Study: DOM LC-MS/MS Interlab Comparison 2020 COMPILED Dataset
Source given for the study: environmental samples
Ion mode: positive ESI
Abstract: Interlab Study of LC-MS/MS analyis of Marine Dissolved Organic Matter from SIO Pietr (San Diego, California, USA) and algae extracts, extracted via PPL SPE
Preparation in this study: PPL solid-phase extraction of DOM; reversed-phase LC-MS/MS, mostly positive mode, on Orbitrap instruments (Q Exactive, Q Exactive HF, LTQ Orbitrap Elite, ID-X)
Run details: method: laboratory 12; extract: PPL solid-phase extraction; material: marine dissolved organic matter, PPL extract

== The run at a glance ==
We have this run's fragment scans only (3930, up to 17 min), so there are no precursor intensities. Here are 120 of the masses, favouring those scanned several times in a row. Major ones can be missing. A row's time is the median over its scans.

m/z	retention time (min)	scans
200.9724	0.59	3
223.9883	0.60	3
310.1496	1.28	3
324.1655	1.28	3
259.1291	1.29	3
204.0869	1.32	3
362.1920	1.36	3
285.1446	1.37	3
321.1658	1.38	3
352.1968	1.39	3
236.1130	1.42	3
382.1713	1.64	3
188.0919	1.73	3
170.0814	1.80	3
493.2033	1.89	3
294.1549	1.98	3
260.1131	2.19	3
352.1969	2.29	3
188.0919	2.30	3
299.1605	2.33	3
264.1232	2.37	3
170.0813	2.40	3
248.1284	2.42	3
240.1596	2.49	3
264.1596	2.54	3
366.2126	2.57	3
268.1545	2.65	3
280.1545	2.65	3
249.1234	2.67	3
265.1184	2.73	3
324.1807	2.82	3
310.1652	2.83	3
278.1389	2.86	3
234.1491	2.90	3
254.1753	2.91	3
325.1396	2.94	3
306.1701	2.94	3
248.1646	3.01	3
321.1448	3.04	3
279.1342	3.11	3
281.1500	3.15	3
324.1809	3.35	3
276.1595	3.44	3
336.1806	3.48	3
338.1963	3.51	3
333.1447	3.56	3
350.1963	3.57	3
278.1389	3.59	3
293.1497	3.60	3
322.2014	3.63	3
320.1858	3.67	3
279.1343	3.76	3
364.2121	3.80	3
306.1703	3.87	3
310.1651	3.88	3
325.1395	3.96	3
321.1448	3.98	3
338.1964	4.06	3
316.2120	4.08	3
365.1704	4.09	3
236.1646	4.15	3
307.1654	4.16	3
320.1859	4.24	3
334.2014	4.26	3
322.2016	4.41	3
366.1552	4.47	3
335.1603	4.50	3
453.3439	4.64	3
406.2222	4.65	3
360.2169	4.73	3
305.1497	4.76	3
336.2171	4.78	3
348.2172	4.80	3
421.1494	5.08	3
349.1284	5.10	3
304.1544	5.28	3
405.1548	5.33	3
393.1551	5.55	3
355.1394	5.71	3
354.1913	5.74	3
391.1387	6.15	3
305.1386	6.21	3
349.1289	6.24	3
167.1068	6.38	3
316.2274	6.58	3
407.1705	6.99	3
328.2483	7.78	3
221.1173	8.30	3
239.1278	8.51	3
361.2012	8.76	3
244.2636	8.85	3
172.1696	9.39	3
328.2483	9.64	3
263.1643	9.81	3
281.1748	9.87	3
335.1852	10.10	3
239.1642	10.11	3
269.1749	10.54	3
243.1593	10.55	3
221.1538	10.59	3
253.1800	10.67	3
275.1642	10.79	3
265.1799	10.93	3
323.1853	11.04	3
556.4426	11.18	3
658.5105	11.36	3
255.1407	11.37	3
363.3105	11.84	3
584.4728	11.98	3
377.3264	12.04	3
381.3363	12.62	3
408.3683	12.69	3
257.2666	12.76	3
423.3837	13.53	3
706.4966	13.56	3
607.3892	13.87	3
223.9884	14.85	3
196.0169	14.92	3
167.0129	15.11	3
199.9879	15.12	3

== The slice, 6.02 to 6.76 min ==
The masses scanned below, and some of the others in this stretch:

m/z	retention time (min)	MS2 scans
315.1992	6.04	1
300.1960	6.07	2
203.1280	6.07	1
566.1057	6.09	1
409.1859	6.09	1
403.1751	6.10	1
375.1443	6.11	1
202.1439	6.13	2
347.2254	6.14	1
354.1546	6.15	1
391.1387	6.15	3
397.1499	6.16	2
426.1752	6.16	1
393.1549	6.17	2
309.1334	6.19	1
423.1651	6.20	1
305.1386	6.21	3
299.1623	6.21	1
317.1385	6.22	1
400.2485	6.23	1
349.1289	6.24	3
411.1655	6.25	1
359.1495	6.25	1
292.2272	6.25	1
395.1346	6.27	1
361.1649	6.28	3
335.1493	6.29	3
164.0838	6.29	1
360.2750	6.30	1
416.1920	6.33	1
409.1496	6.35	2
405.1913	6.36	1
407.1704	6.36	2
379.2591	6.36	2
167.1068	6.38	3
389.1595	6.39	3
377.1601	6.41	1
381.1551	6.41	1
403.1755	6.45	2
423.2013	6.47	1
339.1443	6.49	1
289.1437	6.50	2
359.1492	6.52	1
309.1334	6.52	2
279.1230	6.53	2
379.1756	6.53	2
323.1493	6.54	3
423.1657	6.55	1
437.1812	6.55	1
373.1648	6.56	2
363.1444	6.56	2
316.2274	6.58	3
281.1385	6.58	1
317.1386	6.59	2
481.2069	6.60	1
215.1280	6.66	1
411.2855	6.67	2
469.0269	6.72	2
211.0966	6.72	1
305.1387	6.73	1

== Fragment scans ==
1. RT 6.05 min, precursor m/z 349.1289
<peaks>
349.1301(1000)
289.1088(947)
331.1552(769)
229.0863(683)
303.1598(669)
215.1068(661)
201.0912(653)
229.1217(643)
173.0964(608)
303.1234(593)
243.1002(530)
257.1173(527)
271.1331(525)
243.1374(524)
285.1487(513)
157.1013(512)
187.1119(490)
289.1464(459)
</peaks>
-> Ion formula probably C18H21O7+.
Fragment ions: 349.1301 precursor; 303.1234 C17H19O5+ (CH2O2 lost); 289.1088 C16H17O5+ (C2H4O2 lost); 271.1331 C17H19O3+ (CH2O4 lost); 257.1173 C16H17O3+ (C2H4O4 lost); 229.0863 C14H13O3+; 215.1068 C14H15O2+; 201.0912 C13H13O2+; 187.1119 C13H15O+; 173.0964 C12H13O+; 157.1013 C12H13+

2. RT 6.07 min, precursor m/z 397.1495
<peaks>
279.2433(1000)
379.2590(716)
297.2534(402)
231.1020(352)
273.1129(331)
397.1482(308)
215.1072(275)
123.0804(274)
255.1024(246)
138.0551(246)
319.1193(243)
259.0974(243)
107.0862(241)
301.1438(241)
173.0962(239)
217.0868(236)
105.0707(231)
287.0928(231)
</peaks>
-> Ion C19H25O9+, likely [M+H]+ of C19H24O9; structure open.
Fragment ions: 397.1482 precursor; 319.1193 C17H19O6+ (C2H6O3 lost); 301.1438 C18H21O4+ (CH4O5 lost); 287.0928 C16H15O5+; 273.1129 C16H17O4+; 259.0974 C15H15O4+; 255.1024 C16H15O3+; 231.1020 C14H15O3+; 217.0868 C13H13O3+; 215.1072 C14H15O2+; 173.0962 C12H13O+; 107.0862 C8H11+; 105.0707 C8H9+

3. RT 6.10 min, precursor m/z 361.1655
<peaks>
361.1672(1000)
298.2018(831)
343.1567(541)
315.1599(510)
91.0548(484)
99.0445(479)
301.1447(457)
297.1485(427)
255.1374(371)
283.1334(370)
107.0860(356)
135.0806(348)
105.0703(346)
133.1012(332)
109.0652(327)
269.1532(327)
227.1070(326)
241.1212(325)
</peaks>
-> Ion formula C20H25O6+; adduct and structure open.
Fragment ions: 361.1672 precursor; 315.1599 C19H23O4+ (CH2O2 lost); 301.1447 C18H21O4+ (C2H4O2 lost); 297.1485 C19H21O3+ (CH2O2 + H2O lost); 283.1334 C18H19O3+ (C2H6O3 lost); 227.1070 C15H15O2+; 135.0806 C9H11O+; 109.0652 C7H9O+; 107.0860 C8H11+; 105.0703 C8H9+; 99.0445 C5H7O2+; 91.0548 C7H7+

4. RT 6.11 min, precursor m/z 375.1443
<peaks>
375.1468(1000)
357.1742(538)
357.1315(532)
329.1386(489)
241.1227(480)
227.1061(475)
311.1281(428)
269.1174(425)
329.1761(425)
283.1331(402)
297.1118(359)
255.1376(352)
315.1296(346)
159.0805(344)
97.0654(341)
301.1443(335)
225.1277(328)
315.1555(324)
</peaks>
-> Ion C20H23O7+, likely [M+H]+ of C20H22O7; structure open.
Fragment ions: 375.1468 precursor; 329.1386 C19H21O5+ (CH2O2 lost); 311.1281 C19H19O4+ (CH2O2 + H2O lost); 301.1443 C18H21O4+ (C2H2O3 lost); 283.1331 C18H19O3+ (C2H4O4 lost); 269.1174 C17H17O3+; 241.1227 C16H17O2+; 225.1277 C16H17O+; 159.0805 C11H11O+; 97.0654 C6H9O+

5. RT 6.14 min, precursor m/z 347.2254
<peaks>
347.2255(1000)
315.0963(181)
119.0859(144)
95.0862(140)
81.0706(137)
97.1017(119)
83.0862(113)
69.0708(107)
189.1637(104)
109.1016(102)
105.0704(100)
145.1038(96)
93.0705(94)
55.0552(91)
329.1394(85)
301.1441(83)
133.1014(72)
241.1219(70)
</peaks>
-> By mass alone: 119.0859 C9H11+, 109.1016 C8H13+, 105.0704 C8H9+, 97.1017 C7H13+, 95.0862 C7H11+, 93.0705 C7H9+, 83.0862 C6H11+, 81.0706 C6H9+.

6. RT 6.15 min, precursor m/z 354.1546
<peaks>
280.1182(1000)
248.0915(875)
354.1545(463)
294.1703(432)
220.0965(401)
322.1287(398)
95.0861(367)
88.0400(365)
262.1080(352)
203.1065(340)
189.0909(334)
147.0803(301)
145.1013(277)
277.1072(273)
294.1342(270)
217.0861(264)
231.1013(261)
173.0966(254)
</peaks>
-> Ion C17H24NO7+, likely [M+H]+ of C17H23NO7; structure open.
Fragment ions: 354.1545 precursor; 322.1287 C16H20NO6+ (CH4O lost); 294.1342 C15H20NO5+ (C2H4O2 lost); 280.1182 C14H18NO5+ (C3H6O2 lost); 277.1072 C15H17O5+ (C2H7NO2 lost); 262.1080 C14H16NO4+ (C3H8O3 lost); 220.0965 C12H14NO3+; 217.0861 C13H13O3+; 203.1065 C13H15O2+; 189.0909 C12H13O2+; 173.0966 C12H13O+; 147.0803 C10H11O+; 145.1013 C11H13+; 95.0861 C7H11+; 88.0400 C3H6NO2+

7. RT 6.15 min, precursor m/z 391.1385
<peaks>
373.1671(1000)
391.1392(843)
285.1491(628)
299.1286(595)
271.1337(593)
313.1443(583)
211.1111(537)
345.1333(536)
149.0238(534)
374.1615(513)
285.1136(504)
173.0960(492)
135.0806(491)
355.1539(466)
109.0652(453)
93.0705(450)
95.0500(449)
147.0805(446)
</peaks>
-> Ion formula probably C20H23O8+.
Fragment ions: 391.1392 precursor; 345.1333 C19H21O6+ (CH2O2 lost); 313.1443 C19H21O4+ (CH2O4 lost); 299.1286 C18H19O4+ (C2H4O4 lost); 285.1491 C18H21O3+; 285.1136 C17H17O4+; 271.1337 C17H19O3+; 173.0960 C12H13O+; 149.0238 C8H5O3+; 147.0805 C10H11O+; 135.0806 C9H11O+; 109.0652 C7H9O+; 95.0500 C6H7O+; 93.0705 C7H9+

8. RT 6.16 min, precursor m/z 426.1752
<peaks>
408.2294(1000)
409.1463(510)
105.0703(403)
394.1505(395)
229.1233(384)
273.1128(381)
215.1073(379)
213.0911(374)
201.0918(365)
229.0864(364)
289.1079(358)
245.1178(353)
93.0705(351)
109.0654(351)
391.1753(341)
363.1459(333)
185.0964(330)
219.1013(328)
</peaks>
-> Ion formula probably C20H28NO9+. Another ion of the same compound would help confirm this.
Fragment ions: 394.1505 C19H24NO8+ (CH4O lost); 363.1459 C19H23O7+ (CH5NO2 lost); 289.1079 C16H17O5+; 273.1128 C16H17O4+; 245.1178 C15H17O3+; 229.1233 C15H17O2+; 229.0864 C14H13O3+; 215.1073 C14H15O2+; 213.0911 C14H13O2+; 201.0918 C13H13O2+; 185.0964 C13H13O+; 109.0654 C7H9O+; 105.0703 C8H9+; 93.0705 C7H9+

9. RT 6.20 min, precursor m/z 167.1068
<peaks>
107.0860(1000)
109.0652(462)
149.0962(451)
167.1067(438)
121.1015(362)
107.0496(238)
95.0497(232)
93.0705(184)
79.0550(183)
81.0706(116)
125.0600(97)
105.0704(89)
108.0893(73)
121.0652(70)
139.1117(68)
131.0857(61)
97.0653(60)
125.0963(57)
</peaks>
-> Ion formula C10H15O2+; adduct and structure open.
Fragment ions: 167.1067 precursor; 149.0962 C10H13O+ (H2O lost); 139.1117 C9H15O+ (CO lost); 131.0857 C10H11+ (2 H2O lost); 125.0963 C8H13O+ (C2H2O lost); 125.0600 C7H9O2+ (C3H6 lost); 121.0652 C8H9O+ (C2H6O lost); 109.0652 C7H9O+ (C3H6O lost); 107.0860 C8H11+ (C2H4O2 lost); 107.0496 C7H7O+ (C3H8O lost); 105.0704 C8H9+ (C2H6O2 lost); 97.0653 C6H9O+ (C4H6O lost); 95.0497 C6H7O+ (C4H8O lost); 93.0705 C7H9+ (C3H6O2 lost); 81.0706 C6H9+ (C4H6O2 lost); 79.0550 C6H7+ (C4H8O2 lost)

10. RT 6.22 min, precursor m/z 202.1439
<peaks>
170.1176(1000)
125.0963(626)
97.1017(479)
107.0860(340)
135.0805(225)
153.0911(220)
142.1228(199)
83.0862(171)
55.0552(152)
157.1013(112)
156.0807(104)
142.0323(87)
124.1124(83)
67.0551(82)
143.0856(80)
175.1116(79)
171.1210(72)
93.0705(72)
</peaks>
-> Ion C10H20NO3+, likely [M+H]+ of C10H19NO3; structure open. Class: Fatty Acyls.
Fragment ions: 170.1176 C9H16NO2+ (CH4O lost); 153.0911 C9H13O2+; 142.1228 C8H16NO+ (C2H4O2 lost); 135.0805 C9H11O+; 125.0963 C8H13O+ (C2H7NO2 lost); 124.1124 C8H14N+ (C2H6O3 lost); 107.0860 C8H11+; 97.1017 C7H13+; 93.0705 C7H9+; 83.0862 C6H11+; 67.0551 C5H7+; 55.0552 C4H7+
Possible structures for C10H19NO3 [M+H]+ (probability): 0.42 methyl 9-amino-9-oxononanoate, COC(=O)CCCCCCCC(N)=O; 0.03 10-amino-10-oxodecanoic acid, NC(=O)CCCCCCCCC(=O)O; 0.03 8-amino-3,6-dimethyl-8-oxooctanoic acid, CC(CCC(C)CC(=O)O)CC(N)=O; 0.52 not listed

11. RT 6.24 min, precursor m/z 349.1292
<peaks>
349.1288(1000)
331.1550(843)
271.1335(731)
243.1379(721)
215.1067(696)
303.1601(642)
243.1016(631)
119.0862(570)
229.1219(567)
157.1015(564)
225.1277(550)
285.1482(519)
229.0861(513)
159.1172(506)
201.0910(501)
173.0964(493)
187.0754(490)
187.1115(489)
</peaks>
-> Ion formula probably C18H21O7+.
Fragment ions: 349.1288 precursor; 271.1335 C17H19O3+ (CH2O4 lost); 243.1379 C16H19O2+; 243.1016 C15H15O3+; 229.0861 C14H13O3+; 225.1277 C16H17O+; 215.1067 C14H15O2+; 201.0910 C13H13O2+; 187.1115 C13H15O+; 187.0754 C12H11O2+; 173.0964 C12H13O+; 159.1172 C12H15+; 157.1015 C12H13+; 119.0862 C9H11+

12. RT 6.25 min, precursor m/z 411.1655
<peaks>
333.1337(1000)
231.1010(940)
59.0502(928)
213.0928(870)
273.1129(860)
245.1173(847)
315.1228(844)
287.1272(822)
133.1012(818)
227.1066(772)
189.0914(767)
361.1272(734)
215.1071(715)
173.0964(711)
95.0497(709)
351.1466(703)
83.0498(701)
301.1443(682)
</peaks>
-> Ion C20H27O9+, likely [M+H]+ of C20H26O9; structure open.
Fragment ions: 333.1337 C18H21O6+ (C2H6O3 lost); 315.1228 C18H19O5+; 301.1443 C18H21O4+; 273.1129 C16H17O4+; 245.1173 C15H17O3+; 227.1066 C15H15O2+; 215.1071 C14H15O2+; 189.0914 C12H13O2+; 173.0964 C12H13O+; 95.0497 C6H7O+; 83.0498 C5H7O+; 59.0502 C3H7O+

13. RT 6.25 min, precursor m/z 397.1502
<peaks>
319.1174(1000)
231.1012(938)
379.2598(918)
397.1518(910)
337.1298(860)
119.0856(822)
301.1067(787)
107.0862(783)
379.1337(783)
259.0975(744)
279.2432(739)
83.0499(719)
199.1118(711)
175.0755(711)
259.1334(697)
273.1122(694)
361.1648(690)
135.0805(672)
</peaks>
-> Ion C19H25O9+, likely [M+H]+ of C19H24O9; structure open. This scan alone may not settle the call.
Fragment ions: 397.1518 precursor; 337.1298 C17H21O7+ (C2H4O2 lost); 273.1122 C16H17O4+; 259.1334 C16H19O3+; 259.0975 C15H15O4+; 199.1118 C14H15O+; 175.0755 C11H11O2+; 135.0805 C9H11O+; 119.0856 C9H11+; 107.0862 C8H11+; 83.0499 C5H7O+

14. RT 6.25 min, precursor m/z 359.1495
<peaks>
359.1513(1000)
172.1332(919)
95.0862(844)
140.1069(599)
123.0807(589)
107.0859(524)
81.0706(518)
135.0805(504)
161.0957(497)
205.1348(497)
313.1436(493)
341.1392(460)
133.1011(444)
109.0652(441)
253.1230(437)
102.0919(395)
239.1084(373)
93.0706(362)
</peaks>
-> Ion C20H23O6+, likely [M+H]+ of C20H22O6; structure open.
Fragment ions: 359.1513 precursor; 341.1392 C20H21O5+ (H2O lost); 313.1436 C19H21O4+ (CH2O2 lost); 253.1230 C17H17O2+; 239.1084 C16H15O2+; 161.0957 C11H13O+; 135.0805 C9H11O+; 109.0652 C7H9O+; 107.0859 C8H11+; 95.0862 C7H11+; 93.0706 C7H9+; 81.0706 C6H9+

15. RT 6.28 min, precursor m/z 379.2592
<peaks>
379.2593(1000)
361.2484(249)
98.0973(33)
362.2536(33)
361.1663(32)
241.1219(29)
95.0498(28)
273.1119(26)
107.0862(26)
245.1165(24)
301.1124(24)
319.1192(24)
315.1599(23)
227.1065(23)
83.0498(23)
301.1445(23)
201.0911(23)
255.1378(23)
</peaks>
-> Ion formula probably C21H35N2O4+. This scan alone may not settle the call.
Fragment ions: 379.2593 precursor; 361.2484 C21H33N2O3+ (H2O lost); 201.0911 C13H13O2+; 107.0862 C8H11+; 98.0973 C6H12N+; 95.0498 C6H7O+; 83.0498 C5H7O+

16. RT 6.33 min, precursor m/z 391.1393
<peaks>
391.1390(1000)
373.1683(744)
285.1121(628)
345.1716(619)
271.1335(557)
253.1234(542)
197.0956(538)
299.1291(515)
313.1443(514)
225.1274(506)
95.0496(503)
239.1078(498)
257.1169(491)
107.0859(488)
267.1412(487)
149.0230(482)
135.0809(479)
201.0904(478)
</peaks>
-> Ion C20H23O8+, likely [M+H]+ of C20H22O8; structure open.
Fragment ions: 391.1390 precursor; 313.1443 C19H21O4+ (CH2O4 lost); 299.1291 C18H19O4+ (C2H4O4 lost); 285.1121 C17H17O4+; 271.1335 C17H19O3+; 253.1234 C17H17O2+; 239.1078 C16H15O2+; 225.1274 C16H17O+; 149.0230 C8H5O3+; 135.0809 C9H11O+; 107.0859 C8H11+; 95.0496 C6H7O+

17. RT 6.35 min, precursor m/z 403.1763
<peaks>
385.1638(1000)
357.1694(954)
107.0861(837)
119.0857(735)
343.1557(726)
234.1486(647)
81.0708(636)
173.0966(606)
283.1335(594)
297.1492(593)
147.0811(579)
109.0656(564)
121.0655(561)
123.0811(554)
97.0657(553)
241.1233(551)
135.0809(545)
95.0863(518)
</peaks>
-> Ion formula probably C22H27O7+.
Fragment ions: 343.1557 C20H23O5+ (C2H4O2 lost); 297.1492 C19H21O3+; 283.1335 C18H19O3+; 241.1233 C16H17O2+; 173.0966 C12H13O+; 147.0811 C10H11O+; 135.0809 C9H11O+; 121.0655 C8H9O+; 119.0857 C9H11+; 109.0656 C7H9O+; 107.0861 C8H11+; 97.0657 C6H9O+; 95.0863 C7H11+; 81.0708 C6H9+

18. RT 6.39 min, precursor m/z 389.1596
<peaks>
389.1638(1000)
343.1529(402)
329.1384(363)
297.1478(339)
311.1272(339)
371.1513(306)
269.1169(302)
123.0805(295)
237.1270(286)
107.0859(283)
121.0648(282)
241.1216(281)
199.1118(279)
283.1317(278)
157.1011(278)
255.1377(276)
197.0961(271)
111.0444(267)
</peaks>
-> Ion C21H25O7+, likely [M+H]+ of C21H24O7; structure open.
Fragment ions: 389.1638 precursor; 371.1513 C21H23O6+ (H2O lost); 329.1384 C19H21O5+ (C2H4O2 lost); 199.1118 C14H15O+; 197.0961 C14H13O+; 157.1011 C12H13+; 121.0648 C8H9O+; 111.0444 C6H7O2+; 107.0859 C8H11+

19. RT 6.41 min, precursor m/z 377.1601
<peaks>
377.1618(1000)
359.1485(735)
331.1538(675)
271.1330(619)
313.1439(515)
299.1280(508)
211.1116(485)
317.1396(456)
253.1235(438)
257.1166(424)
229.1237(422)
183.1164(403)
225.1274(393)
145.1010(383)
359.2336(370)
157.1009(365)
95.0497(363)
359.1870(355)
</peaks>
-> Ion C20H25O7+, likely [M+H]+ of C20H24O7; structure open.
Fragment ions: 377.1618 precursor; 317.1396 C18H21O5+ (C2H4O2 lost); 313.1439 C19H21O4+ (CH2O2 + H2O lost); 299.1280 C18H19O4+ (C2H6O3 lost); 271.1330 C17H19O3+; 253.1235 C17H17O2+; 229.1237 C15H17O2+; 225.1274 C16H17O+; 211.1116 C15H15O+; 183.1164 C14H15+; 157.1009 C12H13+; 145.1010 C11H13+; 95.0497 C6H7O+

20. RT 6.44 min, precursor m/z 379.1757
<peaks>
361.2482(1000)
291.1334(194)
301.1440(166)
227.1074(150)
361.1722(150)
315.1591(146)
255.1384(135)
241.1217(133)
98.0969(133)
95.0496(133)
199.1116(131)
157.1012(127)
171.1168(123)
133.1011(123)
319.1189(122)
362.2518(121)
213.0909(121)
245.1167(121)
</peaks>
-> Ion C20H27O7+, likely [M+H]+ of C20H26O7; structure open.
Fragment ions: 319.1189 C17H19O6+ (C3H8O lost); 315.1591 C19H23O4+ (CH2O2 + H2O lost); 301.1440 C18H21O4+ (C2H6O3 lost); 255.1384 C17H19O2+; 227.1074 C15H15O2+; 213.0909 C14H13O2+; 199.1116 C14H15O+; 171.1168 C13H15+; 157.1012 C12H13+; 95.0496 C6H7O+

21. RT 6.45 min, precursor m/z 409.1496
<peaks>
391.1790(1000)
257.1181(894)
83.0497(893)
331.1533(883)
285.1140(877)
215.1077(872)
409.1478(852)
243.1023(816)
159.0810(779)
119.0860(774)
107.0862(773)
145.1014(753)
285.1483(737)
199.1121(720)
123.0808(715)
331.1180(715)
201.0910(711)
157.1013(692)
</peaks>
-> Ion formula probably C20H25O9+.
Fragment ions: 409.1478 precursor; 331.1180 C18H19O6+ (C2H6O3 lost); 285.1140 C17H17O4+; 257.1181 C16H17O3+; 243.1023 C15H15O3+; 215.1077 C14H15O2+; 201.0910 C13H13O2+; 199.1121 C14H15O+; 159.0810 C11H11O+; 157.1013 C12H13+; 145.1014 C11H13+; 119.0860 C9H11+; 107.0862 C8H11+; 83.0497 C5H7O+

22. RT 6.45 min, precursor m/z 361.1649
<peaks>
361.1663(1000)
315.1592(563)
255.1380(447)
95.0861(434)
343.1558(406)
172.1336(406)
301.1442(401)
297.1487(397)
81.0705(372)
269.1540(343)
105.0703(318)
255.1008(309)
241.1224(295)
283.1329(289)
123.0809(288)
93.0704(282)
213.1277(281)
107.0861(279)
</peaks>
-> Ion C20H25O6+, likely [M+H]+ of C20H24O6; structure open.
Fragment ions: 361.1663 precursor; 343.1558 C20H23O5+ (H2O lost); 315.1592 C19H23O4+ (CH2O2 lost); 301.1442 C18H21O4+ (C2H4O2 lost); 297.1487 C19H21O3+ (CH2O2 + H2O lost); 283.1329 C18H19O3+ (C2H6O3 lost); 269.1540 C18H21O2+ (C2H4O4 lost); 255.1380 C17H19O2+; 241.1224 C16H17O2+; 213.1277 C15H17O+; 107.0861 C8H11+; 105.0703 C8H9+; 95.0861 C7H11+; 93.0704 C7H9+; 81.0705 C6H9+

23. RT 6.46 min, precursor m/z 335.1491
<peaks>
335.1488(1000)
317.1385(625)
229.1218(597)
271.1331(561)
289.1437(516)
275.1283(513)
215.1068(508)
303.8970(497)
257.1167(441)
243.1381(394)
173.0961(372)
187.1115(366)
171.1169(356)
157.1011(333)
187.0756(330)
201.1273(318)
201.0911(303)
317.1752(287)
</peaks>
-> Ion C18H23O6+, likely [M+H]+ of C18H22O6; structure open.
Fragment ions: 335.1488 precursor; 317.1385 C18H21O5+ (H2O lost); 289.1437 C17H21O4+ (CH2O2 lost); 275.1283 C16H19O4+ (C2H4O2 lost); 271.1331 C17H19O3+ (CH2O2 + H2O lost); 243.1381 C16H19O2+ (C2H4O4 lost); 215.1068 C14H15O2+; 201.1273 C14H17O+; 201.0911 C13H13O2+; 187.1115 C13H15O+; 187.0756 C12H11O2+; 173.0961 C12H13O+; 171.1169 C13H15+; 157.1011 C12H13+

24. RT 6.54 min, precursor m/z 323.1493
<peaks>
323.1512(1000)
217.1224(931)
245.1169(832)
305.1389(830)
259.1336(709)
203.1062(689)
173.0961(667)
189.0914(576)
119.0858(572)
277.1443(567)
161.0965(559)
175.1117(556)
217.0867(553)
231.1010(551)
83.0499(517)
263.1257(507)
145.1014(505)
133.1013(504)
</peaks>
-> Ion C17H23O6+, likely [M+H]+ of C17H22O6; structure open.
Fragment ions: 323.1512 precursor; 305.1389 C17H21O5+ (H2O lost); 277.1443 C16H21O4+ (CH2O2 lost); 259.1336 C16H19O3+ (CH2O2 + H2O lost); 217.1224 C14H17O2+; 217.0867 C13H13O3+; 189.0914 C12H13O2+; 175.1117 C12H15O+; 173.0961 C12H13O+; 161.0965 C11H13O+; 145.1014 C11H13+; 119.0858 C9H11+; 83.0499 C5H7O+

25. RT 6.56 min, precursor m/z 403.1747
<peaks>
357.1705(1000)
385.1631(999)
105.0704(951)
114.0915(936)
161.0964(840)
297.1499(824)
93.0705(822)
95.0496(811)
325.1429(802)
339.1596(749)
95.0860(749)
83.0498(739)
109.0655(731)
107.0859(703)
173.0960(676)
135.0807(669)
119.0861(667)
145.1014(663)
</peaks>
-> Ion C22H27O7+, likely [M+H]+ of C22H26O7; structure open.
Fragment ions: 357.1705 C21H25O5+ (CH2O2 lost); 339.1596 C21H23O4+ (CH2O2 + H2O lost); 297.1499 C19H21O3+; 173.0960 C12H13O+; 161.0964 C11H13O+; 145.1014 C11H13+; 135.0807 C9H11O+; 119.0861 C9H11+; 109.0655 C7H9O+; 107.0859 C8H11+; 105.0704 C8H9+; 95.0860 C7H11+; 95.0496 C6H7O+; 93.0705 C7H9+; 83.0498 C5H7O+

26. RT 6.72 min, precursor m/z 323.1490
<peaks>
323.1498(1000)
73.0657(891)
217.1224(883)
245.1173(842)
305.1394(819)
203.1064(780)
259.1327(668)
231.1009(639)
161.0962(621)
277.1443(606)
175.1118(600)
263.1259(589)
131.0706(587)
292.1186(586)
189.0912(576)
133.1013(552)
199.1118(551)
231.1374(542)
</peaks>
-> Ion C17H23O6+, likely [M+H]+ of C17H22O6; structure open.
Fragment ions: 323.1498 precursor; 305.1394 C17H21O5+ (H2O lost); 277.1443 C16H21O4+ (CH2O2 lost); 259.1327 C16H19O3+ (CH2O2 + H2O lost); 245.1173 C15H17O3+ (C2H6O3 lost); 217.1224 C14H17O2+; 203.1064 C13H15O2+; 199.1118 C14H15O+; 189.0912 C12H13O2+; 175.1118 C12H15O+; 161.0962 C11H13O+; 131.0706 C6H11O3+; 73.0657 C4H9O+

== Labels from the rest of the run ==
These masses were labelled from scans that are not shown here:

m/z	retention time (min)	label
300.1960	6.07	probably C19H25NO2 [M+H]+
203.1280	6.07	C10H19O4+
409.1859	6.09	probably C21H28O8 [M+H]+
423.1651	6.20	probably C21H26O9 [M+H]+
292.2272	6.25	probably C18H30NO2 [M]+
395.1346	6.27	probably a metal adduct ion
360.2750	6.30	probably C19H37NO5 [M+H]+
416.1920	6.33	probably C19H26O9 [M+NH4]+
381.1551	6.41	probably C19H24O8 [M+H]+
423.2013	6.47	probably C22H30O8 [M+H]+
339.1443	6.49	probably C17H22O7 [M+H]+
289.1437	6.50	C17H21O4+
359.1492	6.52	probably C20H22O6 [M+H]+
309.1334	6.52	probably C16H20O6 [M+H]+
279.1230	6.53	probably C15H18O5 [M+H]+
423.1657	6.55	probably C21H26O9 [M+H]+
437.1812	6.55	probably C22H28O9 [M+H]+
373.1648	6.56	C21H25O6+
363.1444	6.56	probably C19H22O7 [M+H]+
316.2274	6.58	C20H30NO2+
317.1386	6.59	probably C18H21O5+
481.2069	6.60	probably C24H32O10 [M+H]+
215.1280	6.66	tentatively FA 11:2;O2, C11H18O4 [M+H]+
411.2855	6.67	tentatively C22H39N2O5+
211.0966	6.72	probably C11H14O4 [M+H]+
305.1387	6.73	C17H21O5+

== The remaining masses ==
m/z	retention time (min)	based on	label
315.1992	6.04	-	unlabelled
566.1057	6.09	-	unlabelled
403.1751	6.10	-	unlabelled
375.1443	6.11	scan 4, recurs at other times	probably C20H22O7 [M+H]+ (perhaps background, or a peak's tail)
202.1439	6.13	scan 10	probably C10H19NO3 [M+H]+
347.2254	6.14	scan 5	unlabelled
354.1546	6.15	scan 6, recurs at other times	probably C17H23NO7 [M+H]+ (perhaps background, or a peak's tail)
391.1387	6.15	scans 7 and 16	probably C20H22O8 [M+H]+
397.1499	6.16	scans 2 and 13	probably C19H24O9 [M+H]+
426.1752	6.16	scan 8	tentatively C20H28NO9+
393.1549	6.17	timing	probably [M+H-H2O]+ of the molecule that gives 411.1655 (C20H26O9)
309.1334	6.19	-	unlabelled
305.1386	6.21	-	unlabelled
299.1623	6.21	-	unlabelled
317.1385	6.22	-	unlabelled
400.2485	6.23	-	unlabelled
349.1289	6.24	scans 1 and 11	tentatively C18H21O7+
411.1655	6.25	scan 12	probably C20H26O9 [M+H]+
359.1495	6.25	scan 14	probably C20H22O6 [M+H]+
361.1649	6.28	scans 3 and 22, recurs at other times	probably C20H24O6 [M+H]+ (perhaps background, or a peak's tail)
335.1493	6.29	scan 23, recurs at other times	probably C18H22O6 [M+H]+ (perhaps background, or a peak's tail)
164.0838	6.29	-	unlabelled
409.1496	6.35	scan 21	tentatively C20H25O9+
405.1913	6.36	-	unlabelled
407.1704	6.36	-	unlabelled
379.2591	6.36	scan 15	tentatively C21H35N2O4+
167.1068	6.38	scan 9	C10H15O2+
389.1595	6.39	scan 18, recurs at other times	probably C21H24O7 [M+H]+ (perhaps background, or a peak's tail)
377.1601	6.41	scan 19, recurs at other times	probably C20H24O7 [M+H]+ (perhaps background, or a peak's tail)
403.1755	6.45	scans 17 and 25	probably C22H26O7 [M+H]+
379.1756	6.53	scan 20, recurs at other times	probably C20H26O7 [M+H]+ (perhaps background, or a peak's tail)
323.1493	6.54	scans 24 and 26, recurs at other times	probably C17H22O6 [M+H]+ (perhaps background, or a peak's tail)
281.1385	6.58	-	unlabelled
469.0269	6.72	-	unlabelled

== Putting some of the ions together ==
- At 6.25 min, 2 masses probably come from one molecule, C20H26O9: 411.1655 [M+H]+ and 393.1549 [M+H-H2O]+.